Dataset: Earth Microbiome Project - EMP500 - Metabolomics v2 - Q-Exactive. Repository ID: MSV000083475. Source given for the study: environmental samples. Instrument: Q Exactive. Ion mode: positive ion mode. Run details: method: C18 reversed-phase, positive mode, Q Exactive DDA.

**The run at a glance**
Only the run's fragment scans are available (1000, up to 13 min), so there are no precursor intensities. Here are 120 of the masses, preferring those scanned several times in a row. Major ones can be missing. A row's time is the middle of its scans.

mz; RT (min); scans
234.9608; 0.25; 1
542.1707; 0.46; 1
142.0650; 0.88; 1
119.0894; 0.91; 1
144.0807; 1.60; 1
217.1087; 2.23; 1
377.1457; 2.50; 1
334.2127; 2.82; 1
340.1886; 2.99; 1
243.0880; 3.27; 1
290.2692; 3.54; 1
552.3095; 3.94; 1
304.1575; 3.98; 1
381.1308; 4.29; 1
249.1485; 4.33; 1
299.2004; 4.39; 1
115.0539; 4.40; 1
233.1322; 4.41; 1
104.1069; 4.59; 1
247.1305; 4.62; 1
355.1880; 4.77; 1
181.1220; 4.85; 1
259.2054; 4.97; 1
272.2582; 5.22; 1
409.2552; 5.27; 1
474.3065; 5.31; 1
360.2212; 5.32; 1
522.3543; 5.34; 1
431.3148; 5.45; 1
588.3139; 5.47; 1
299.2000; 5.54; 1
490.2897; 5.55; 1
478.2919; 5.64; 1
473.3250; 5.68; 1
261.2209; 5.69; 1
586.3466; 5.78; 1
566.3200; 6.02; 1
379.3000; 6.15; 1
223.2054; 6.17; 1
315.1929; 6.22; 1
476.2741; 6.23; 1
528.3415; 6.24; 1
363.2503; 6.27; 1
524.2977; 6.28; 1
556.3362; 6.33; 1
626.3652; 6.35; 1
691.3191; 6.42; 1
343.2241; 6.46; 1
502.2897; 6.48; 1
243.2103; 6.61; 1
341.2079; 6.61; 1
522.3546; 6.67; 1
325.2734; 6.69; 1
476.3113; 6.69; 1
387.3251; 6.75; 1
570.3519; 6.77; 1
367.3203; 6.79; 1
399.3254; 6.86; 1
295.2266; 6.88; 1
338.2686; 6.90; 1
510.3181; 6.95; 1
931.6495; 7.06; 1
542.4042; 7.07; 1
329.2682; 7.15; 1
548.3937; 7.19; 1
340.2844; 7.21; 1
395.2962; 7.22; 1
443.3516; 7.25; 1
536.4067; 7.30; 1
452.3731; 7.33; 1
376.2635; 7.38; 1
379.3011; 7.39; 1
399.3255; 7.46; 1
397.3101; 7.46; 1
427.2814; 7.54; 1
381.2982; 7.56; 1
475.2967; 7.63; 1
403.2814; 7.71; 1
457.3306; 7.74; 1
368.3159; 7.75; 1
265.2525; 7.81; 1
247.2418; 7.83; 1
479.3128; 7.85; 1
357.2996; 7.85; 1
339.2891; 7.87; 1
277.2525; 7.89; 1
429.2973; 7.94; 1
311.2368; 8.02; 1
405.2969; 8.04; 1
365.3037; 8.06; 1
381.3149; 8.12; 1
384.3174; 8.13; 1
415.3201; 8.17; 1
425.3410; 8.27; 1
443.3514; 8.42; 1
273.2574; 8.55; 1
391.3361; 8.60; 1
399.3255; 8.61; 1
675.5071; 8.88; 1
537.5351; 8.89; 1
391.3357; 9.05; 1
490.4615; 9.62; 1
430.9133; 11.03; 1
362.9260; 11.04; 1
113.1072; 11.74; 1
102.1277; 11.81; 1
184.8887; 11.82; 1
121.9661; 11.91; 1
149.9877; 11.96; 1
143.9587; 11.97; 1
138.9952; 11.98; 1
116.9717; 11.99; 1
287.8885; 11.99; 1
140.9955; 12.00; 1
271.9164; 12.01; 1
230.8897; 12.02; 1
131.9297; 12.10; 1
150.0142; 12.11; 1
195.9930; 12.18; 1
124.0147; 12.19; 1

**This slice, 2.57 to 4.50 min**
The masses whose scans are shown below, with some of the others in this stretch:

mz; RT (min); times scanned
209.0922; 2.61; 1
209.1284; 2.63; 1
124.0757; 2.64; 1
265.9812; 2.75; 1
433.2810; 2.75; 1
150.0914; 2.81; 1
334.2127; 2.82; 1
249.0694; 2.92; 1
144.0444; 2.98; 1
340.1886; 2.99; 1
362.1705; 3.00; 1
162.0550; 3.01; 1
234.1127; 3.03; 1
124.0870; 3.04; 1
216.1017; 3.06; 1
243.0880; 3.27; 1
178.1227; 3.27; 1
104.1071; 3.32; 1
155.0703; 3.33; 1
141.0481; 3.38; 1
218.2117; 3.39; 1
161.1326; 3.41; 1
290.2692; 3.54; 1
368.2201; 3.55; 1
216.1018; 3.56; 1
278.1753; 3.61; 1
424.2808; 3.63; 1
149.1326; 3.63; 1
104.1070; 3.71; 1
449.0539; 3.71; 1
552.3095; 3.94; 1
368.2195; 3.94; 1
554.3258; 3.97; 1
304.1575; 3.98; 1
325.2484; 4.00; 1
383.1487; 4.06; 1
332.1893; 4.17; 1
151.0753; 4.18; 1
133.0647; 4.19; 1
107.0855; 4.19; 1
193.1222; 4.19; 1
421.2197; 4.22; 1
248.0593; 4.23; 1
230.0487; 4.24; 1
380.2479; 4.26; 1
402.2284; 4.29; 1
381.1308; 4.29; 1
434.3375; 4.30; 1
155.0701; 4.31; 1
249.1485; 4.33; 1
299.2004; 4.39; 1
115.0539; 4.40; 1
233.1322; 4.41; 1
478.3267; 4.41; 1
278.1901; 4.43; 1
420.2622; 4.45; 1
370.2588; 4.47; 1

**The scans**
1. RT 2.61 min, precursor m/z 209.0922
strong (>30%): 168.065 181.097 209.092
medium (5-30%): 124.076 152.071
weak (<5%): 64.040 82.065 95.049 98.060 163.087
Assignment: Ion formula probably C10H13N2O3+. Confidence 0.66.
Annotated peaks:
64.040 CH6NO2+ loss of C9H7NO
82.065 C5H8N+ loss of C5H5NO3
95.049 C6H7O+ loss of C4H6N2O2
98.060 C5H8NO+ loss of C5H5NO2
124.076 C7H10NO+ loss of C3H3NO2
152.071 C8H10NO2+ loss of C2H3NO
163.087 C9H11N2O+ loss of CH2O2
168.065 C8H10NO3+ loss of C2H3N
181.097 C9H13N2O2+ loss of CO
209.092 C10H13N2O3+ precursor

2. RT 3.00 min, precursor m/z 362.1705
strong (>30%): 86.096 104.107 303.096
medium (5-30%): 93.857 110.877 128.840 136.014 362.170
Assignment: Mass differences fit C3H9N to 303.096. Candidate ion formulas, none certain: C18H24N3O5+ 0.82. Top candidate: [M+H]+ of C18H23N3O5. Under C18H24N3O5+: fragments: 303.096 C15H15N2O5+, 104.107 C5H14NO+, 86.096 C5H12N+.

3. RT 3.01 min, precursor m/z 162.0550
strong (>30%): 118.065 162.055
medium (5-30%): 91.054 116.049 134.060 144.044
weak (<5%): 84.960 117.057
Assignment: C9H7NO2, seen as [M+H]+. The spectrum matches Indole-3-carboxylic acid, O=C(O)c1c[nH]c2ccccc12 (MSI level 2). Stereochemistry is not determined.
Annotated peaks:
91.054 C7H7+ loss of C2HNO2
116.049 C8H6N+ loss of CH2O2
118.065 C8H8N+ loss of CO2
134.060 C8H8NO+ loss of CO
144.044 C9H6NO+ loss of H2O
162.055 C9H8NO2+ precursor

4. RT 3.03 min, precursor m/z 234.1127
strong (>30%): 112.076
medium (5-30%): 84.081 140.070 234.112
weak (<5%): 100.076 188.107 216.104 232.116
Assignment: Likely formula C13H15NO3 ([M+H]+, ion C13H16NO3+). Confidence 0.99.
Ranked candidates for C13H15NO3 [M+H]+:
1-[2-(4-hydroxyphenyl)-2-oxoethyl]piperidin-2-one, O=C(CN1CCCCC1=O)c1ccc(O)cc1, p=50%
1-[2-(2-hydroxyphenyl)-2-oxoethyl]piperidin-2-one, O=C(CN1CCCCC1=O)c1ccccc1O, p=16%
other, p=34%
Annotated peaks:
84.081 C5H10N+ loss of C8H6O3
112.076 C6H10NO+ loss of C7H6O2
140.070 C7H10NO2+ loss of C6H6O
234.112 C13H16NO3+ precursor

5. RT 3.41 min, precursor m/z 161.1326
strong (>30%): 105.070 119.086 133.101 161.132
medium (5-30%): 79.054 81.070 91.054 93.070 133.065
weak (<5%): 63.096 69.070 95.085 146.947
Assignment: The ion is C12H17+. Confidence 0.99.
Annotated peaks:
69.070 C5H9+ loss of C7H8
79.054 C6H7+ loss of C6H10
81.070 C6H9+ loss of C6H8
91.054 C7H7+ loss of C5H10
93.070 C7H9+ loss of C5H8
95.085 C7H11+ loss of C5H6
105.070 C8H9+ loss of C4H8
119.086 C9H11+ loss of C3H6
133.101 C10H13+ loss of C2H4
161.132 C12H17+ precursor

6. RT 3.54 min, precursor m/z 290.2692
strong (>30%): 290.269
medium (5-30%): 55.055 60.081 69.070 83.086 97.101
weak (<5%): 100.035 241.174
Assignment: Likely formula C16H36NO3 ([M]+, ion C16H36NO3+). Confidence 0.78.
Ranked candidates for C16H36NO3 [M]+:
C[N+](C)(C)CCCCCCCCCCOCC(O)CO (in silico), p=15%
C[N+](C)(C)CC(O)COCCCCCCCCCCO (in silico), p=8%
other, p=77%
Annotated peaks:
55.055 C4H7+
60.081 C3H10N+
69.070 C5H9+
83.086 C6H11+
97.101 C7H13+
290.269 C16H36NO3+ precursor

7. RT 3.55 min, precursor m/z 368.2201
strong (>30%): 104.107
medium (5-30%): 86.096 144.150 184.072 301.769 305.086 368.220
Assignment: Small ions: 104.107 C5H14NO+, 86.096 C5H12N+.

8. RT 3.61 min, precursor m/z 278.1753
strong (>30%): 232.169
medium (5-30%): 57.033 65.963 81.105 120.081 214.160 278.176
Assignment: Likely formula C16H23NO3 ([M+H]+, ion C16H24NO3+). Confidence 0.96.
Ranked candidates for C16H23NO3 [M+H]+:
CCCCCC(=O)CNC(Cc1ccccc1)C(=O)O (in silico), p=18%
other, p=82%
Annotated peaks:
57.033 C3H5O+
120.081 C8H10N+ loss of C8H14O3
214.160 C15H20N+ loss of CH2O2 + H2O
232.169 C15H22NO+ loss of CH2O2
278.176 C16H24NO3+ precursor

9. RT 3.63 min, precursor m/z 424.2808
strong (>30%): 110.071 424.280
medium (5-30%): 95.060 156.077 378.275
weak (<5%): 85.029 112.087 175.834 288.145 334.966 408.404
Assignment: Likely formula C22H37N3O5 ([M+H]+, ion C22H38N3O5+). Confidence 0.90.
Ranked candidates for C22H37N3O5 [M+H]+:
O=C(O)CCCCCCCCCCCCCCC(=O)NC(Cc1cnc[nH]1)C(=O)O (in silico), p=20%
other, p=80%
Annotated peaks:
85.029 C4H5O2+
95.060 C5H7N2+
110.071 C5H8N3+
112.087 C5H10N3+
156.077 C6H10N3O2+
378.275 C21H36N3O3+ loss of CH2O2
424.280 C22H38N3O5+ precursor

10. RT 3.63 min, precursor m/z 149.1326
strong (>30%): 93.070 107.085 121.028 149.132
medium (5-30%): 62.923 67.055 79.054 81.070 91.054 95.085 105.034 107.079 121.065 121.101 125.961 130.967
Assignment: The ion is C11H17+. Confidence 1.00.
Annotated peaks:
67.055 C5H7+ loss of C6H10
79.054 C6H7+ loss of C5H10
81.070 C6H9+ loss of C5H8
91.054 C7H7+ loss of C4H10
93.070 C7H9+ loss of C4H8
95.085 C7H11+ loss of C4H6
107.085 C8H11+ loss of C3H6
121.101 C9H13+ loss of C2H4
149.132 C11H17+ precursor

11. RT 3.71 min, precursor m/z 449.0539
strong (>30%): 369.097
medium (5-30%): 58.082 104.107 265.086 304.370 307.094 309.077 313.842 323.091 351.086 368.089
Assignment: Mass differences fit SO3 to 369.097. Small ions: 104.107 C5H14NO+.

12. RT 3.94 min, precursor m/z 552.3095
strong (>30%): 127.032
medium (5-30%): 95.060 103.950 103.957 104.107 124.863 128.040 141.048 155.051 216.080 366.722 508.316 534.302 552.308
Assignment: Candidate ion formulas, none certain: C28H46N3O6S+ 0.59. Top candidate: [M+H]+ of C28H45N3O6S. Under C28H46N3O6S+: fragments: 141.048 C6H9N2S+, 127.032 C5H7N2S+, 104.107 C5H14NO+, 95.060 C5H7N2+.

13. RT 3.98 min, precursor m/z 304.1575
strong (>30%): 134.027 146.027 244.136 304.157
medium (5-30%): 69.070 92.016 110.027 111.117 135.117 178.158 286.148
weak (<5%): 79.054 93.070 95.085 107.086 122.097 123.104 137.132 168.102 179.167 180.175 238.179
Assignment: The ion is C14H26NO4S+. Confidence 0.97.
Annotated peaks:
69.070 C5H9+
79.054 C6H7+
92.016 C2H6NOS+
93.070 C7H9+
107.086 C8H11+ loss of C6H15NO4S
110.027 C2H8NO2S+ loss of C12H18O2
111.117 C8H15+ loss of C6H11NO4S
134.027 C4H8NO2S+ loss of C10H18O2
135.117 C10H15+ loss of C4H11NO4S
137.132 C10H17+ loss of C4H9NO4S
146.027 C5H8NO2S+ loss of C9H18O2
178.158 C12H20N+ loss of C2H6O4S
180.175 C12H22N+ loss of C2H4O4S
244.136 C12H22NO2S+ loss of C2H4O2
286.148 C14H24NO3S+ loss of H2O
304.157 C14H26NO4S+ precursor

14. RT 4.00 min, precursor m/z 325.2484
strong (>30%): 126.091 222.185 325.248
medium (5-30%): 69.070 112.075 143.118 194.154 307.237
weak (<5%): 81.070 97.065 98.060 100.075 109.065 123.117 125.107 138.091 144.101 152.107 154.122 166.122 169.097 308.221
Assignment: The ion is C18H33N2O3+. Confidence 0.96.
Annotated peaks:
69.070 C5H9+
112.075 C6H10NO+
126.091 C7H12NO+ loss of C11H21NO2
143.118 C7H15N2O+ loss of C11H18O2
154.122 C9H16NO+ loss of C9H17NO2
194.154 C12H20NO+ loss of C6H13NO2
222.185 C14H24NO+ loss of C4H9NO2
307.237 C18H31N2O2+ loss of H2O
325.248 C18H33N2O3+ precursor

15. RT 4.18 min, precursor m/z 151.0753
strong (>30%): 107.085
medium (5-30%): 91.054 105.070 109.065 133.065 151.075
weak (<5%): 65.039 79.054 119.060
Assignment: The ion is C9H11O2+. Confidence 1.00.
Annotated peaks:
79.054 C6H7+ loss of C3H4O2
91.054 C7H7+ loss of C2H4O2
105.070 C8H9+ loss of CH2O2
107.085 C8H11+ loss of CO2
109.065 C7H9O+ loss of C2H2O
133.065 C9H9O+ loss of H2O
151.075 C9H11O2+ precursor

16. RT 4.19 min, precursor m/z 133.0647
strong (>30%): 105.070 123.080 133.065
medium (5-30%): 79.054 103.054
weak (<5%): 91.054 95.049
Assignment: The ion is C9H9O+. Confidence 1.00. Class: Benzene and substituted derivatives.
Annotated peaks:
79.054 C6H7+ loss of C3H2O
95.049 C6H7O+ loss of C3H2
103.054 C8H7+ loss of CH2O
105.070 C8H9+ loss of CO
133.065 C9H9O+ precursor

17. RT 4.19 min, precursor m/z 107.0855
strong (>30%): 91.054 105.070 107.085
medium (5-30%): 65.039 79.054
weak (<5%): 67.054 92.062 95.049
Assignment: The ion is C8H11+. Confidence 1.00.
Annotated peaks:
65.039 C5H5+ loss of C3H6
79.054 C6H7+ loss of C2H4
91.054 C7H7+ loss of CH4
107.085 C8H11+ precursor

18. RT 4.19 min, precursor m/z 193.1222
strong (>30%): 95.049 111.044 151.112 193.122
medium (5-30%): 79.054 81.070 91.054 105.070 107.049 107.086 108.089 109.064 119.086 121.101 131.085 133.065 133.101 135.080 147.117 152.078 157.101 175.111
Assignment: The ion is C12H17O2+. Confidence 1.00.
Annotated peaks:
79.054 C6H7+ loss of C6H10O2
81.070 C6H9+ loss of C6H8O2
91.054 C7H7+ loss of C5H10O2
95.049 C6H7O+ loss of C6H10O
105.070 C8H9+ loss of C4H8O2
107.049 C7H7O+ loss of C5H10O
107.086 C8H11+ loss of C4H6O2
109.064 C7H9O+ loss of C5H8O
111.044 C6H7O2+ loss of C6H10
119.086 C9H11+ loss of C3H6O2
121.101 C9H13+ loss of C3H4O2
131.085 C10H11+ loss of C2H6O2
133.065 C9H9O+ loss of C3H8O
133.101 C10H13+ loss of C2H4O2
135.080 C9H11O+ loss of C3H6O
147.117 C11H15+ loss of CH2O2
151.112 C10H15O+ loss of C2H2O
157.101 C12H13+ loss of 2 H2O
175.111 C12H15O+ loss of H2O
193.122 C12H17O2+ precursor

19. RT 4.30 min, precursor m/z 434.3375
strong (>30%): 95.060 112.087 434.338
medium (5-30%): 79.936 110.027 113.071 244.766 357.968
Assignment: The ion is C25H44N3O3+. Confidence 0.98.
Annotated peaks:
95.060 C5H7N2+
112.087 C5H10N3+
113.071 C5H9N2O+
434.338 C25H44N3O3+ precursor

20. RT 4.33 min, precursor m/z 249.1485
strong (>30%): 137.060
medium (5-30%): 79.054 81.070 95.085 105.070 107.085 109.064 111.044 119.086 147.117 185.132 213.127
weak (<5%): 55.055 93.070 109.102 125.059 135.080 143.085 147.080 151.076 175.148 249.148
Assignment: Likely formula C15H20O3 ([M+H]+, ion C15H21O3+). Confidence 0.78.
Annotated peaks:
55.055 C4H7+ loss of C11H14O3
79.054 C6H7+ loss of C9H14O3
81.070 C6H9+ loss of C9H12O3
93.070 C7H9+ loss of C8H12O3
95.085 C7H11+ loss of C8H10O3
105.070 C8H9+ loss of C7H12O3
107.085 C8H11+ loss of C7H10O3
109.064 C7H9O+ loss of C8H12O2
111.044 C6H7O2+ loss of C9H14O
119.086 C9H11+ loss of C6H10O3
125.059 C7H9O2+ loss of C8H12O
135.080 C9H11O+ loss of C6H10O2
137.060 C8H9O2+ loss of C7H12O
143.085 C11H11+ loss of C4H10O3
147.080 C10H11O+ loss of C5H10O2
147.117 C11H15+ loss of C4H6O3
151.076 C9H11O2+ loss of C6H10O
185.132 C14H17+ loss of CH2O2 + H2O
213.127 C15H17O+ loss of 2 H2O
249.148 C15H21O3+ precursor

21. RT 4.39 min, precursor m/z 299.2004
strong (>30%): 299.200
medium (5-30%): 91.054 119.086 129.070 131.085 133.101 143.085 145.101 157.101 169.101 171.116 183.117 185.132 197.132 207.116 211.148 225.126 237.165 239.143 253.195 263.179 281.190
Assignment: The ion is C20H27O2+. Confidence 1.00.
Annotated peaks:
91.054 C7H7+
119.086 C9H11+ loss of C11H16O2
129.070 C10H9+ loss of C10H18O2
131.085 C10H11+ loss of C10H16O2
133.101 C10H13+ loss of C10H14O2
143.085 C11H11+ loss of C9H16O2
145.101 C11H13+ loss of C9H14O2
157.101 C12H13+ loss of C8H14O2
169.101 C13H13+ loss of C7H14O2
171.116 C13H15+ loss of C7H12O2
183.117 C14H15+ loss of C6H12O2
185.132 C14H17+ loss of C6H10O2
197.132 C15H17+ loss of C5H10O2
211.148 C16H19+ loss of C4H8O2
239.143 C17H19O+ loss of C3H8O
253.195 C19H25+ loss of CH2O2
263.179 C20H23+ loss of 2 H2O
281.190 C20H25O+ loss of H2O
299.200 C20H27O2+ precursor

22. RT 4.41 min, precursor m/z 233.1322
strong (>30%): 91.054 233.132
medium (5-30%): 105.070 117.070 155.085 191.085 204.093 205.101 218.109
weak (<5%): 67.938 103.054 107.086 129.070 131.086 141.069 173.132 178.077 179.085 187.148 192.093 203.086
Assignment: The ion is C18H17+. Confidence 1.00.
Annotated peaks:
91.054 C7H7+ loss of C11H10
105.070 C8H9+ loss of C10H8
117.070 C9H9+ loss of C9H8
129.070 C10H9+ loss of C8H8
155.085 C12H11+ loss of C6H6
191.085 C15H11+ loss of C3H6
204.093 C16H12+•
205.101 C16H13+ loss of C2H4
218.109 C17H14+•
233.132 C18H17+ precursor

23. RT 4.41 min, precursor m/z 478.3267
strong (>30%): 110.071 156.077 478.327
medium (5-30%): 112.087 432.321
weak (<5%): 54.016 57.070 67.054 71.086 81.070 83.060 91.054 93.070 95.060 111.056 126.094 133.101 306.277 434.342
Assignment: Likely formula C26H43N3O5 ([M+H]+, ion C26H44N3O5+). Confidence 0.84.
Annotated peaks:
71.086 C5H11+
81.070 C6H9+
83.060 C4H7N2+
91.054 C7H7+
95.060 C5H7N2+
110.071 C5H8N3+
112.087 C5H10N3+
133.101 C10H13+
156.077 C6H10N3O2+
432.321 C25H42N3O3+ loss of CH2O2
478.327 C26H44N3O5+ precursor

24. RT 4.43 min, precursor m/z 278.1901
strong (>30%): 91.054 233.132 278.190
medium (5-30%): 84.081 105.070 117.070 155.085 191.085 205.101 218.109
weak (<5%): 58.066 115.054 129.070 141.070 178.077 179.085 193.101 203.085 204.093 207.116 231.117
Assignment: Neutral formula C20H23N ([M+H]+); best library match Amitriptyline, SMILES CN(C)CCC=C1c2ccccc2CCc2ccccc21. Stereochemistry is not determined.
Annotated peaks:
58.066 C3H8N+ dimethyliminium
84.081 C5H10N+ loss of C15H14
91.054 C7H7+ benzyl/tropylium
105.070 C8H9+ loss of C12H15N
115.054 C9H7+ loss of C11H17N
117.070 C9H9+ loss of C11H15N
129.070 C10H9+ loss of C10H15N
141.070 C11H9+ loss of C9H15N
155.085 C12H11+ loss of C8H13N
179.085 C14H11+ loss of C6H13N
191.085 C15H11+ loss of C5H13N
193.101 C15H13+ loss of C5H11N
205.101 C16H13+ (piece *C=C1c2ccccc2CCc2ccccc21)
207.116 C16H15+ (piece *C=C1c2ccccc2CCc2ccccc21)
218.109 C17H14+•
233.132 C18H17+ loss of C2H7N
278.190 C20H24N+ precursor

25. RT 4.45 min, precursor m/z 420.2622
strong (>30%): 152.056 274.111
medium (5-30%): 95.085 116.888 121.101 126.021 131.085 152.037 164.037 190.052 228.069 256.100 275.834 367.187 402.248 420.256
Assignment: Ion formula probably C24H35N3NaO2+. This ion alone may not settle the call. Confidence 0.57.
Annotated peaks:
95.085 C7H11+
121.101 C9H13+
131.085 C10H11+

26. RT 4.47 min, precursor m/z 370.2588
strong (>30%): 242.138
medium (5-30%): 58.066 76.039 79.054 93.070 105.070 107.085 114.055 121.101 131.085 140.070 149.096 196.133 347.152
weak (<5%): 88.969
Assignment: Ion formula probably C20H36NO5+. Confidence 0.76.
Annotated peaks:
58.066 C3H8N+
76.039 C2H6NO2+
79.054 C6H7+
93.070 C7H9+
105.070 C8H9+
107.085 C8H11+
114.055 C5H8NO2+
121.101 C9H13+
131.085 C10H11+
140.070 C7H10NO2+
149.096 C10H13O+
196.133 C11H18NO2+ loss of C9H18O3
242.138 C12H20NO4+ loss of C8H16O

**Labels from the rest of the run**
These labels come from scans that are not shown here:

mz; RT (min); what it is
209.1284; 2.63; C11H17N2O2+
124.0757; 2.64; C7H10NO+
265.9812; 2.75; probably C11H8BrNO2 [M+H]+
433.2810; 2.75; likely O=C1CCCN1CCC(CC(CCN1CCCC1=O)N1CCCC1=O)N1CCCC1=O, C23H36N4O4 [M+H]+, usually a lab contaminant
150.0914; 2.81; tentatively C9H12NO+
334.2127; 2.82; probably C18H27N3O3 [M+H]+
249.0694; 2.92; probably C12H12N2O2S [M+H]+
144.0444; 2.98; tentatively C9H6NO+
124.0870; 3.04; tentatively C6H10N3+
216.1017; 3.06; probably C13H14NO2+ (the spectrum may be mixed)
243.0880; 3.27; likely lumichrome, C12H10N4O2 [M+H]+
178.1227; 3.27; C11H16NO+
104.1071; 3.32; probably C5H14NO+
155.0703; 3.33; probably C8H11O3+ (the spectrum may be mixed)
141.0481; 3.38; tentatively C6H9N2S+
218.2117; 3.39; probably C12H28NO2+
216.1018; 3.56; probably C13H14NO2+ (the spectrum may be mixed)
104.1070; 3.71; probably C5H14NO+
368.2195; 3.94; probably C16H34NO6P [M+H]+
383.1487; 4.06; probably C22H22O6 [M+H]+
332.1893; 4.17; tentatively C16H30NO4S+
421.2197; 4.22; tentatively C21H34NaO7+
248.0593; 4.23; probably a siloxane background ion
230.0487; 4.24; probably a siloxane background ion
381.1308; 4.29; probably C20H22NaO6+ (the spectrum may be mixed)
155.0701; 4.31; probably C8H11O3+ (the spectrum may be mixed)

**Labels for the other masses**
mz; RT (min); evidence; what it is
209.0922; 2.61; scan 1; tentatively C10H13N2O3+
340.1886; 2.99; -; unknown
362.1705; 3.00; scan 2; unknown
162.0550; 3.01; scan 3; putatively Indole-3-carboxylic acid, C9H7NO2 [M+H]+
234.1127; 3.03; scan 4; probably C13H15NO3 [M+H]+
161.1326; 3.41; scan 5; C12H17+
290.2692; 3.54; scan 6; probably C16H36NO3 [M]+
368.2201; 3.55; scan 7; unknown
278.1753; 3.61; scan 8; probably C16H23NO3 [M+H]+
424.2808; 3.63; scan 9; probably C22H37N3O5 [M+H]+
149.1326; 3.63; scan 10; C11H17+
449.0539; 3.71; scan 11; unknown
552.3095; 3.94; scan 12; unknown
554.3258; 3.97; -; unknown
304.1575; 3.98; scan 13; C14H26NO4S+
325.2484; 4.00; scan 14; C18H33N2O3+
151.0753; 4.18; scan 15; C9H11O2+
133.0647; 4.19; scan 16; C9H9O+
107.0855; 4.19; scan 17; C8H11+
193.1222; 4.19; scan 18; C12H17O2+
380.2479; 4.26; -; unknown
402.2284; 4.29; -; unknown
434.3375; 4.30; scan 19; C25H44N3O3+
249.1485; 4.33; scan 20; probably C15H20O3 [M+H]+
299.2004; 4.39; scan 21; C20H27O2+
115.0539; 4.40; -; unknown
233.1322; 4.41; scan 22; C18H17+
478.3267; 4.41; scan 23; probably C26H43N3O5 [M+H]+
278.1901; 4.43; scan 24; putatively Amitriptyline, C20H23N [M+H]+
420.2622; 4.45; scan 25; tentatively C24H35N3NaO2+
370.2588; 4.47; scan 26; tentatively C20H36NO5+